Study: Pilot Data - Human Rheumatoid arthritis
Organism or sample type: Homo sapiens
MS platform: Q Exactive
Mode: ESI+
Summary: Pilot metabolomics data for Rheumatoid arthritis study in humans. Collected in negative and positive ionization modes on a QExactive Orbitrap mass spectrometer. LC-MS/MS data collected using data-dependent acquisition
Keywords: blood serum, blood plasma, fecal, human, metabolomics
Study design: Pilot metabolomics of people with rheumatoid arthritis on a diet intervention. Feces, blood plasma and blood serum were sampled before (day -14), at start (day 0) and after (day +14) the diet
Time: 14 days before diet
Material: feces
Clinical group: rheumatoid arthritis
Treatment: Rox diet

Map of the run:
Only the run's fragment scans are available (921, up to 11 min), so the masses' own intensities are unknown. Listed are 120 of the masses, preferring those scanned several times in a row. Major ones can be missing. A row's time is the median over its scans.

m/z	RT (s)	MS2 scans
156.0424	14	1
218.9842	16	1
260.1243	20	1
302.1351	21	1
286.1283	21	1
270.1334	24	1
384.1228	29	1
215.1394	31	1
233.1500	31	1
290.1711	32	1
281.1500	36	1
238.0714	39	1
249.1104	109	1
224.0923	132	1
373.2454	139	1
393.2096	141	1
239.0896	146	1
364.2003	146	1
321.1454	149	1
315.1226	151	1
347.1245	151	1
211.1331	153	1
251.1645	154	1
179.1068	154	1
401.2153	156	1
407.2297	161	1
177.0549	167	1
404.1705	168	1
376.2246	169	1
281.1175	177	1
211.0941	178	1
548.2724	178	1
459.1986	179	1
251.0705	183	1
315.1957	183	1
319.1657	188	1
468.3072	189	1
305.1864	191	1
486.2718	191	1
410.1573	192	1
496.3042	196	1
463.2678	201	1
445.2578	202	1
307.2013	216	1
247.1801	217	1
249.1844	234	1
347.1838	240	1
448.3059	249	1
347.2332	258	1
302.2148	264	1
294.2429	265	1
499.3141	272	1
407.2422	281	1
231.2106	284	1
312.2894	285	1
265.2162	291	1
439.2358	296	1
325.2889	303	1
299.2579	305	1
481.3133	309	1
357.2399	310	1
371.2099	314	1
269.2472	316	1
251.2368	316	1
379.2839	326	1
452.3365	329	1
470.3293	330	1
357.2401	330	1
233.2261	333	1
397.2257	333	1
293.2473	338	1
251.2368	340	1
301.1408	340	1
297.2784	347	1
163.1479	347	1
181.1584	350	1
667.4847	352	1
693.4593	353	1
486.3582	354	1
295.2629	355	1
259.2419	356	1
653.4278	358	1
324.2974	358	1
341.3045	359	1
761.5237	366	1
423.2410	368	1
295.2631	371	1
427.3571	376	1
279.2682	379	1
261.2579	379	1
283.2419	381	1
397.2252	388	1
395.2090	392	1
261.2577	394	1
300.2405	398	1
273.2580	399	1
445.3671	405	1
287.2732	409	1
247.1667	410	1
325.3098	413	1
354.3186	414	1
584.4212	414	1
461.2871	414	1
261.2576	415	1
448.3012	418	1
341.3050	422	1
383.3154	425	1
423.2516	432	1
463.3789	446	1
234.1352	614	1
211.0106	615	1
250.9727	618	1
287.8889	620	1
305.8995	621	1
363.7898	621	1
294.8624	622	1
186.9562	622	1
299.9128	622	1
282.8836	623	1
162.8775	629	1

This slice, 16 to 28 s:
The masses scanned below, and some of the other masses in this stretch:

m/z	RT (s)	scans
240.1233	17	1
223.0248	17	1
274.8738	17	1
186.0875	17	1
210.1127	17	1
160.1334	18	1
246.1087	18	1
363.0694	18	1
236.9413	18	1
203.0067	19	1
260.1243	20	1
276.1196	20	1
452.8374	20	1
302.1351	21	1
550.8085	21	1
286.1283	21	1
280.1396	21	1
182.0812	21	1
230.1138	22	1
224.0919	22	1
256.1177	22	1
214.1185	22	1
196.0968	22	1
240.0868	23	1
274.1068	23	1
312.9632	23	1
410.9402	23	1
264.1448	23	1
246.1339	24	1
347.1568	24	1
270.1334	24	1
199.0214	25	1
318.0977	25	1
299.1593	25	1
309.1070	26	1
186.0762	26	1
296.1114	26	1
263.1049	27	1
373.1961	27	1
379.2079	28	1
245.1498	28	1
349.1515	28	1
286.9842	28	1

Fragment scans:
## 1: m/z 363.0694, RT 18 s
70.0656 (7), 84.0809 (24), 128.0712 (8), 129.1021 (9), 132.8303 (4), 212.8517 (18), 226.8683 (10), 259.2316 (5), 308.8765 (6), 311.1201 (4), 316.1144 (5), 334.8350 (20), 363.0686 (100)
Small ions: 129.1021 C6H13N2O+, 128.0712 C6H10NO2+, 84.0809 C5H10N+, 70.0656 C4H8N+.

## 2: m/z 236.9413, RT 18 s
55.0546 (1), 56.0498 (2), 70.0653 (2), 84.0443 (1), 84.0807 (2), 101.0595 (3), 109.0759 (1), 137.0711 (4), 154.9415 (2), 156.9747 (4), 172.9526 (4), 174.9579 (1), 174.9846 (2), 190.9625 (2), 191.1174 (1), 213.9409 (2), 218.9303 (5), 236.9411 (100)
Mass differences fit H2O to 218.9303, HPO3 to 156.9747.

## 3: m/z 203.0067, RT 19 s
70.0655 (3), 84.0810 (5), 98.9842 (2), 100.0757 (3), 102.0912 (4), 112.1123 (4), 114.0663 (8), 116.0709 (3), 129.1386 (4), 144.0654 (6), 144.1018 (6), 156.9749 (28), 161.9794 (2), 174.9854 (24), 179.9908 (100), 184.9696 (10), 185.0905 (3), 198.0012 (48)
Not annotated.

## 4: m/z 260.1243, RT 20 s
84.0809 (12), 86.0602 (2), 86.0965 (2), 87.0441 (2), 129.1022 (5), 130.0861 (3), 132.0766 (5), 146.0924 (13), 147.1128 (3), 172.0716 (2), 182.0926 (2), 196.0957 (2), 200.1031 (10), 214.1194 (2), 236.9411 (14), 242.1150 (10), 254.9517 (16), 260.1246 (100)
Likely formula C10H17N3O5 ([M+H]+, ion C10H18N3O5+). A better scan would help confirm this. Confidence 0.88.
Annotated peaks: 260.1246 C10H18N3O5+ precursor; 214.1194 C9H16N3O3+; 200.1031 C8H14N3O3+; 182.0926 C8H12N3O2+; 172.0716 C6H10N3O3+; 147.1128 C6H15N2O2+; 146.0924 C5H12N3O2+; 132.0766 C4H10N3O2+; 130.0861 C6H12NO2+; 129.1022 C6H13N2O+; 87.0441 C4H7O2+; 86.0965 C5H12N+; 86.0602 C4H8NO+; 84.0809 C5H10N+

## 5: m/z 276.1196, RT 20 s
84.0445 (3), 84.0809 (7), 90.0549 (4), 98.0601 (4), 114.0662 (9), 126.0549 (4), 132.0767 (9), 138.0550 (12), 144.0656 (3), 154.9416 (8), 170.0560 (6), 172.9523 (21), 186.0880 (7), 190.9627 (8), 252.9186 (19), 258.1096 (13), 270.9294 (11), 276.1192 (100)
Ion formula probably C10H18N3O6+. A better scan would help confirm this.

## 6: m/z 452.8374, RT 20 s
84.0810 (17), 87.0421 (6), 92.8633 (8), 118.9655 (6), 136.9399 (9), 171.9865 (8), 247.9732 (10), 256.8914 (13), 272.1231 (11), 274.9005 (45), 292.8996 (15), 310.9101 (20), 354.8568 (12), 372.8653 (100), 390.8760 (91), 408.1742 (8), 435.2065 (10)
Reads as inorganic or metal-containing ion. Confidence 0.80.

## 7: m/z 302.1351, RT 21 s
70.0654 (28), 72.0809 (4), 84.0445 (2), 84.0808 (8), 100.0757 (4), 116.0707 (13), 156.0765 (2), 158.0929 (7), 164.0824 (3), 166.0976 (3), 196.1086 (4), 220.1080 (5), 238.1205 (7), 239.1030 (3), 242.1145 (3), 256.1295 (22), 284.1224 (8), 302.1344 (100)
Tentative formulas, best first: C12H20N3O6+, score 0.72. The first would be C12H19N3O6 as [M+H]+. Assuming C12H20N3O6+: peaks explained: 256.1295 C11H18N3O4+, 242.1145 C10H16N3O4+, 239.1030 C11H15N2O4+, 220.1080 C11H14N3O2+, 196.1086 C9H14N3O2+, 166.0976 C8H12N3O+, 164.0824 C8H10N3O+, 158.0929 C6H12N3O2+, 156.0765 C6H10N3O2+, 116.0707 C5H10NO2+, 100.0757 C5H10NO+, 84.0808 C5H10N+, 84.0445 C4H6NO+, 72.0809 C4H10N+, 70.0654 C4H8N+. Mass differences fit CH2O2 to 256.1295, C2H4O2 to 242.1145, CH2O2 + H2O to 238.1205.

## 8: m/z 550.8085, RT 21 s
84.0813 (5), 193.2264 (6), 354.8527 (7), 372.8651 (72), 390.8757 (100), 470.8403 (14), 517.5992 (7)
Reads as inorganic or metal-containing ion. Confidence 0.65.

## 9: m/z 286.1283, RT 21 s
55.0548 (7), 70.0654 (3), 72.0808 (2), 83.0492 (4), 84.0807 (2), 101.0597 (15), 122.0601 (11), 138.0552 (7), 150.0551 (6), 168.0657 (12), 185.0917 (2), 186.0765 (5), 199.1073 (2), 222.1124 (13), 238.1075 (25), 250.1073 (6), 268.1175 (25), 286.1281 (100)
Ion formula probably C13H20NO6+. The call may need more than this one scan. Confidence 0.72.
Candidates for C13H19NO6 [M+H]+, with the chance of each: OCC1OC(OCCc2ccccn2)C(O)C(O)C1O (in silico): 0.12; not listed: 0.88
Annotated peaks: 286.1281 C13H20NO6+ precursor; 268.1175 C13H18NO5+; 250.1073 C13H16NO4+; 238.1075 C12H16NO4+; 222.1124 C12H16NO3+; 186.0765 C8H12NO4+; 168.0657 C8H10NO3+; 150.0551 C8H8NO2+; 138.0552 C7H8NO2+; 122.0601 C7H8NO+; 101.0597 C5H9O2+; 84.0807 C5H10N+; 83.0492 C5H7O+; 72.0808 C4H10N+; 70.0654 C4H8N+; 55.0548 C4H7+

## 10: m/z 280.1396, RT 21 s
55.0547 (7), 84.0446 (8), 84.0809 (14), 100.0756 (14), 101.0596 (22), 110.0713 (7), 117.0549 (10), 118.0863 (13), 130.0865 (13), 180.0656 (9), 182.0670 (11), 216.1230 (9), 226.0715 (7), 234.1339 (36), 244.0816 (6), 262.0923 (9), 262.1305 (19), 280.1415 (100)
Tentative formulas, best first: C12H26NO2S2+, score 0.12. Mass differences fit H2O to 262.1305, CH2O2 to 234.1339, C6H10O5 to 118.0863, C6H12O6 to 100.0756. Small ions: 130.0865 C6H12NO2+, 118.0863 C5H12NO2+, 117.0549 C5H9O3+, 110.0713 C5H8N3+, 101.0596 C5H9O2+, 100.0756 C5H10NO+, 84.0809 C5H10N+, 84.0446 C4H6NO+, 55.0547 C4H7+.

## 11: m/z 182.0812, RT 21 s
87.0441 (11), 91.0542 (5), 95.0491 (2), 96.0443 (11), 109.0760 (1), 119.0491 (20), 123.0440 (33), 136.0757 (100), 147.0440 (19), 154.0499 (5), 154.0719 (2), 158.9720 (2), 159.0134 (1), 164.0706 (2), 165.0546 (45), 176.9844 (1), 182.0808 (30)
[M+H]+ of Tyrosine (C9H11NO3); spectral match. NC(Cc1ccc(O)cc1)C(=O)O.
Annotated peaks: 182.0808 C9H12NO3+ precursor; 165.0546 C9H9O3+; 147.0440 C9H7O2+; 136.0757 C8H10NO+; 123.0440 C7H7O2+; 119.0491 C8H7O+; 95.0491 C6H7O+; 91.0542 C7H7+

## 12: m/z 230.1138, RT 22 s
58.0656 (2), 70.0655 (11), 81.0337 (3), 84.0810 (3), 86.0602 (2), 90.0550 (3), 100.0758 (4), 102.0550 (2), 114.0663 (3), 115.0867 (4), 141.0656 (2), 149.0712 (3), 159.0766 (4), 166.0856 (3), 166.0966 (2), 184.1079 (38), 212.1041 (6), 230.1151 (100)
The ion is C9H16N3O4+. Confidence 0.99.
Annotated peaks: 230.1151 C9H16N3O4+ precursor; 184.1079 C8H14N3O2+; 166.0966 C8H12N3O+; 159.0766 C6H11N2O3+; 149.0712 C8H9N2O+; 141.0656 C6H9N2O2+; 115.0867 C5H11N2O+; 114.0663 C4H8N3O+; 102.0550 C4H8NO2+; 100.0758 C5H10NO+; 90.0550 C3H8NO2+; 86.0602 C4H8NO+; 84.0810 C5H10N+; 81.0337 C5H5O+; 70.0655 C4H8N+; 58.0656 C3H8N+

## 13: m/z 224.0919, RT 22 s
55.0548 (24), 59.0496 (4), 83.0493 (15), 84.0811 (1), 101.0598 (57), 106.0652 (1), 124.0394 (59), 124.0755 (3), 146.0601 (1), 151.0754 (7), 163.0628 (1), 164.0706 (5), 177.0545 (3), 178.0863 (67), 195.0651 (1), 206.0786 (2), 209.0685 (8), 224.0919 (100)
The ion is C11H14NO4+. A better scan would help confirm this. Confidence 0.97.
Annotated peaks: 224.0919 C11H14NO4+ precursor; 209.0685 C10H11NO4+•; 178.0863 C10H12NO2+; 177.0545 C10H9O3+; 164.0706 C9H10NO2+; 151.0754 C9H11O2+; 124.0755 C7H10NO+; 124.0394 C6H6NO2+; 101.0598 C5H9O2+; 83.0493 C5H7O+; 59.0496 C3H7O+; 55.0548 C4H7+

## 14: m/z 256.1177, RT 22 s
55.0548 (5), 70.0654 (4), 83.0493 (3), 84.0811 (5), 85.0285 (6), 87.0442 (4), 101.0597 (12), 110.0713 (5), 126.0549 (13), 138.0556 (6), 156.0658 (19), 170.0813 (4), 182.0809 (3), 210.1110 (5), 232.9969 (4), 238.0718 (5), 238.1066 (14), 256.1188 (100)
The ion is C12H18NO5+. Confidence 0.99.
Annotated peaks: 256.1188 C12H18NO5+ precursor; 238.1066 C12H16NO4+; 182.0809 C9H12NO3+; 170.0813 C8H12NO3+; 156.0658 C7H10NO3+; 138.0556 C7H8NO2+; 126.0549 C6H8NO2+; 101.0597 C5H9O2+; 87.0442 C4H7O2+; 85.0285 C4H5O2+; 84.0811 C5H10N+; 83.0493 C5H7O+; 70.0654 C4H8N+; 55.0548 C4H7+

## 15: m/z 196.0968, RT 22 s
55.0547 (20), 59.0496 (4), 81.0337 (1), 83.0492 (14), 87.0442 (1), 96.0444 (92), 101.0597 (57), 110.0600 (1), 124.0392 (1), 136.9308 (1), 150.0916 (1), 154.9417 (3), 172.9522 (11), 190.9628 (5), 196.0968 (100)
The ion is C10H14NO3+. Confidence 0.99.
Annotated peaks: 196.0968 C10H14NO3+ precursor; 101.0597 C5H9O2+; 96.0444 C5H6NO+; 83.0492 C5H7O+; 55.0547 C4H7+

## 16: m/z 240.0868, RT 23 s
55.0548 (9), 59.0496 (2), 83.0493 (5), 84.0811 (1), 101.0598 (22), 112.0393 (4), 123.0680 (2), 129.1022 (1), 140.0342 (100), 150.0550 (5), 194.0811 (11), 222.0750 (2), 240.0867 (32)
Likely formula C11H13NO5 ([M+H]+, ion C11H14NO5+). Confidence 0.94.
Annotated peaks: 240.0867 C11H14NO5+ precursor; 194.0811 C10H12NO3+; 150.0550 C8H8NO2+; 140.0342 C6H6NO3+; 101.0598 C5H9O2+; 83.0493 C5H7O+; 55.0548 C4H7+

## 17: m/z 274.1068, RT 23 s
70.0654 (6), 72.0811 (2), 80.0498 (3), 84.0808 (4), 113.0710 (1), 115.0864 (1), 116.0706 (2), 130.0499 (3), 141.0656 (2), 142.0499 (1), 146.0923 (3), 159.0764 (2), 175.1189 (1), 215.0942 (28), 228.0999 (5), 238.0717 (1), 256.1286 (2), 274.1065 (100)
Tentative formulas, best first: C15H16NO4+, score 0.88. The first would be C15H15NO4 as [M+H]+. Assuming C15H16NO4+: assigned product ions: 142.0499 C6H8NO3+, 130.0499 C5H8NO3+, 116.0706 C5H10NO2+, 84.0808 C5H10N+, 80.0498 C5H6N+, 72.0811 C4H10N+, 70.0654 C4H8N+.

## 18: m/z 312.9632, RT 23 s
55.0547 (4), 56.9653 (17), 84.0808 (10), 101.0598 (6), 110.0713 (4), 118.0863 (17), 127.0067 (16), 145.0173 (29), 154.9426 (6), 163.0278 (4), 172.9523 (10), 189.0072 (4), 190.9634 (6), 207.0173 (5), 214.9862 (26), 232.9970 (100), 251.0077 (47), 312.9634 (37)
Mass differences fit HPO3 to 232.9970, H3PO4 to 214.9862. Small ions: 101.0598 C5H9O2+, 84.0808 C5H10N+.

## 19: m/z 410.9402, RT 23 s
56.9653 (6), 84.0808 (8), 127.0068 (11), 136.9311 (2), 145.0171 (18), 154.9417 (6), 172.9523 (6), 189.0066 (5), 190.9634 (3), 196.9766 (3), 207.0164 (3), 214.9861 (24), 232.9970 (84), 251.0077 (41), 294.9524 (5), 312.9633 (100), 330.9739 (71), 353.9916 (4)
Mass differences fit HPO3 to 330.9739, H3PO4 to 312.9633. Small ions: 84.0808 C5H10N+.

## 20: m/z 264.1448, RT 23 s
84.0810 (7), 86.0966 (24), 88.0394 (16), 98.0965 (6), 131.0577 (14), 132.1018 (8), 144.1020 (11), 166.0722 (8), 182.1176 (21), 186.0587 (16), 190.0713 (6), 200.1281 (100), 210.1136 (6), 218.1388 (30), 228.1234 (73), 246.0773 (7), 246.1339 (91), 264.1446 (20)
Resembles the [M+H]+ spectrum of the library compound (CC(C)CC(NC(C=O)C(O)C(O)C(O)CO)C(=O)O, m/z 294.1547); the precursor differs by -CH2O. Ion C11H22NO6+, neutral C11H21NO6. The formula is firmer than the structure.
Annotated peaks: 264.1446 C11H22NO6+ precursor; 246.1339 C11H20NO5+; 228.1234 C11H18NO4+; 218.1388 C10H20NO4+; 200.1281 C10H18NO3+; 190.0713 C7H12NO5+; 182.1176 C10H16NO2+; 144.1020 C7H14NO2+; 132.1018 C6H14NO2+; 98.0965 C6H12N+; 88.0394 C3H6NO2+; 86.0966 C5H12N+

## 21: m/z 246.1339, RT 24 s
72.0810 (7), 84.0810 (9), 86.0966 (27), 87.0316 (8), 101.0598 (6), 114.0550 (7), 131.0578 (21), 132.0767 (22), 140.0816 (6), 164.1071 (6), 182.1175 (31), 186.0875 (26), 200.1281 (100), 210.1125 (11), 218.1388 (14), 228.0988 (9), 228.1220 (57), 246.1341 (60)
Comes out with scan 20, and together they fit one molecule, C11H21NO6, as [M+H]+ there and [M+H-H2O]+ here. So this ion is probably C11H20NO5+.
Annotated peaks: 246.1341 C11H20NO5+ precursor; 218.1388 C10H20NO4+; 210.1125 C11H16NO3+; 200.1281 C10H18NO3+; 182.1175 C10H16NO2+; 164.1071 C10H14NO+; 114.0550 C5H8NO2+; 101.0598 C5H9O2+; 86.0966 C5H12N+; 84.0810 C5H10N+; 72.0810 C4H10N+

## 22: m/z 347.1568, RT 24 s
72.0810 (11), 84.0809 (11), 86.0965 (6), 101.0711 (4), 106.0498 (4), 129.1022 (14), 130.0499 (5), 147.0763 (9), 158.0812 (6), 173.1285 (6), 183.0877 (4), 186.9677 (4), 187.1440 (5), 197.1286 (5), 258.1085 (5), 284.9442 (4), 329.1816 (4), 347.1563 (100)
Tentative formulas, best first: C13H23N4O7+, score 0.49. Small ions: 173.1285 C8H17N2O2+, 158.0812 C7H12NO3+, 147.0763 C5H11N2O3+, 130.0499 C5H8NO3+, 129.1022 C6H13N2O+, 106.0498 C3H8NO3+, 101.0711 C4H9N2O+, 86.0965 C5H12N+, 84.0809 C5H10N+, 72.0810 C4H10N+.

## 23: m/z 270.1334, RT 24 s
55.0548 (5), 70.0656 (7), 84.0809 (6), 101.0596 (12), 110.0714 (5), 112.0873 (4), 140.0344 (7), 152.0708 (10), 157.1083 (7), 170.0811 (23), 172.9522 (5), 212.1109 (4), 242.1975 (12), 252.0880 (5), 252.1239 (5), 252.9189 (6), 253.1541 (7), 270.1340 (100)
The ion is C13H20NO5+. Another ion of the same compound would help confirm this. Confidence 0.94.
Annotated peaks: 270.1340 C13H20NO5+ precursor; 252.1239 C13H18NO4+; 170.0811 C8H12NO3+; 152.0708 C8H10NO2+; 140.0344 C6H6NO3+; 101.0596 C5H9O2+; 84.0809 C5H10N+; 70.0656 C4H8N+; 55.0548 C4H7+

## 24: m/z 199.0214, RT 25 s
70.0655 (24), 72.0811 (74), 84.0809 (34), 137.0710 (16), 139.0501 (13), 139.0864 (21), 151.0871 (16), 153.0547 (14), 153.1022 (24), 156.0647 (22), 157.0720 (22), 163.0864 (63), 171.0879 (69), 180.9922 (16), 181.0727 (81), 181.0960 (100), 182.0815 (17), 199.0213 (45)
Not annotated.

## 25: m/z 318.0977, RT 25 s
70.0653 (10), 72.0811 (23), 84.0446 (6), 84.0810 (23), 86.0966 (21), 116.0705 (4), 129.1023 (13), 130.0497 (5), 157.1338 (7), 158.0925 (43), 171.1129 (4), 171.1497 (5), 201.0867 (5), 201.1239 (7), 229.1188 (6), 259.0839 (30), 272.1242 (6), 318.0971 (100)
Small ions: 171.1129 C8H15N2O2+, 158.0925 C6H12N3O2+, 157.1338 C8H17N2O+, 130.0497 C5H8NO3+, 129.1023 C6H13N2O+, 116.0705 C5H10NO2+, 86.0966 C5H12N+, 84.0810 C5H10N+, 84.0446 C4H6NO+, 72.0811 C4H10N+, 70.0653 C4H8N+.

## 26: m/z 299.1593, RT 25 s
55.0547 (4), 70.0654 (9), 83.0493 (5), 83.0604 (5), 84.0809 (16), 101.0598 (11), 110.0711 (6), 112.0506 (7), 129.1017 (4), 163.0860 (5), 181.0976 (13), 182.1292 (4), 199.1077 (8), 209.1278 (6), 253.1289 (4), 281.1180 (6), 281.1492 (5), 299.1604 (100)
Ion formula probably C14H23N2O5+. A better scan would help confirm this. Confidence 0.79.
Annotated peaks: 299.1604 C14H23N2O5+ precursor; 281.1492 C14H21N2O4+; 209.1278 C11H17N2O2+; 199.1077 C9H15N2O3+; 181.0976 C9H13N2O2+; 163.0860 C9H11N2O+; 129.1017 C6H13N2O+; 101.0598 C5H9O2+; 84.0809 C5H10N+; 83.0604 C4H7N2+; 83.0493 C5H7O+; 70.0654 C4H8N+; 55.0547 C4H7+

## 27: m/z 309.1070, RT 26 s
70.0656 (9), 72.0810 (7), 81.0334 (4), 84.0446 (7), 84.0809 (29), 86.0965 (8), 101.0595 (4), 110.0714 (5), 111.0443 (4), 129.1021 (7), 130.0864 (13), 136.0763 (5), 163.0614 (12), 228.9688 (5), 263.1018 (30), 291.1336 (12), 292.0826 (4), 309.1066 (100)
Mass differences fit CH2O2 to 263.1018. Small ions: 130.0864 C6H12NO2+, 129.1021 C6H13N2O+, 111.0443 C6H7O2+, 110.0714 C5H8N3+, 101.0595 C5H9O2+, 86.0965 C5H12N+, 84.0809 C5H10N+, 84.0446 C4H6NO+, 81.0334 C5H5O+, 72.0810 C4H10N+, 70.0656 C4H8N+.

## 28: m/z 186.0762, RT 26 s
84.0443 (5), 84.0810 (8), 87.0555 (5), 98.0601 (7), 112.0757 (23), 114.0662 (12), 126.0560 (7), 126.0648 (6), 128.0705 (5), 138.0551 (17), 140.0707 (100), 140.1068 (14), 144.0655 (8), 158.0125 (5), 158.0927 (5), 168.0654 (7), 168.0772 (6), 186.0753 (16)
The ion is C8H12NO4+. Confidence 1.00.
Annotated peaks: 186.0753 C8H12NO4+ precursor; 168.0654 C8H10NO3+; 144.0655 C6H10NO3+; 140.0707 C7H10NO2+; 138.0551 C7H8NO2+; 128.0705 C6H10NO2+; 112.0757 C6H10NO+; 98.0601 C5H8NO+; 84.0810 C5H10N+; 84.0443 C4H6NO+

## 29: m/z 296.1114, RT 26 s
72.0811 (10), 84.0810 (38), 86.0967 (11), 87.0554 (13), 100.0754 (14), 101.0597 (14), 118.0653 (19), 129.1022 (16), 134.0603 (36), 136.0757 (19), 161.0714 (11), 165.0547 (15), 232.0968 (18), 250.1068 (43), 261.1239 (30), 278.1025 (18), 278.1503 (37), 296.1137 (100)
Mass differences fit CH2O2 to 250.1068, CH2O2 + H2O to 232.0968. Small ions: 136.0757 C8H10NO+, 129.1022 C6H13N2O+, 118.0653 C8H8N+, 101.0597 C5H9O2+, 100.0754 C5H10NO+, 87.0554 C3H7N2O+, 86.0967 C5H12N+, 84.0810 C5H10N+, 72.0811 C4H10N+.

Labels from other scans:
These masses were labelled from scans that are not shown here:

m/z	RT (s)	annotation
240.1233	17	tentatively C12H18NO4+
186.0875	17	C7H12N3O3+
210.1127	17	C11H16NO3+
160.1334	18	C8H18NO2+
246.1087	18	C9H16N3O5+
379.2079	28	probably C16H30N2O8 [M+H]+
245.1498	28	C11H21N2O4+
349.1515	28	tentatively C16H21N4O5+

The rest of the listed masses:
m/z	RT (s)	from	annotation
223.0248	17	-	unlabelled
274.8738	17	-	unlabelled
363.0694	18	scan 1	unlabelled
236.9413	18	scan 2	unlabelled
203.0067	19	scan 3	unlabelled
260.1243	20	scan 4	probably C10H17N3O5 [M+H]+
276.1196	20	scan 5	tentatively C10H18N3O6+
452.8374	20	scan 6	probably an inorganic or metal-containing ion
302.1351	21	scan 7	unlabelled
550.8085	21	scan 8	probably an inorganic or metal-containing ion
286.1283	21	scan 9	tentatively C13H20NO6+
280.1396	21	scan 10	unlabelled
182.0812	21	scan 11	putatively Tyrosine, C9H11NO3 [M+H]+
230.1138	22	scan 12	C9H16N3O4+
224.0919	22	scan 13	probably C11H14NO4+
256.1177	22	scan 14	C12H18NO5+
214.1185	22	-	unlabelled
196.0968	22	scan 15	C10H14NO3+
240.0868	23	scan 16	probably C11H13NO5 [M+H]+
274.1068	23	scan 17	unlabelled
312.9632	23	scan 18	unlabelled
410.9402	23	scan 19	unlabelled
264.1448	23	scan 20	probably C11H21NO6 [M+H]+
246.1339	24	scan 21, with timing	probably [M+H-H2O]+ of the molecule that gives 264.1448 (C11H21NO6)
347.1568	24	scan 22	unlabelled
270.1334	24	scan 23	probably C13H20NO5+
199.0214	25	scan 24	unlabelled
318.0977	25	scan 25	unlabelled
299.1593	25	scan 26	tentatively C14H23N2O5+
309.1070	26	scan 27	unlabelled
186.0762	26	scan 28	C8H12NO4+
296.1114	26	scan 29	unlabelled
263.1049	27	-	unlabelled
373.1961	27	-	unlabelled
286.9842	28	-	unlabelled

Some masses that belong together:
- At 23 s, 2 masses probably come from one molecule, C11H21NO6: 264.1448 [M+H]+ and 246.1339 [M+H-H2O]+.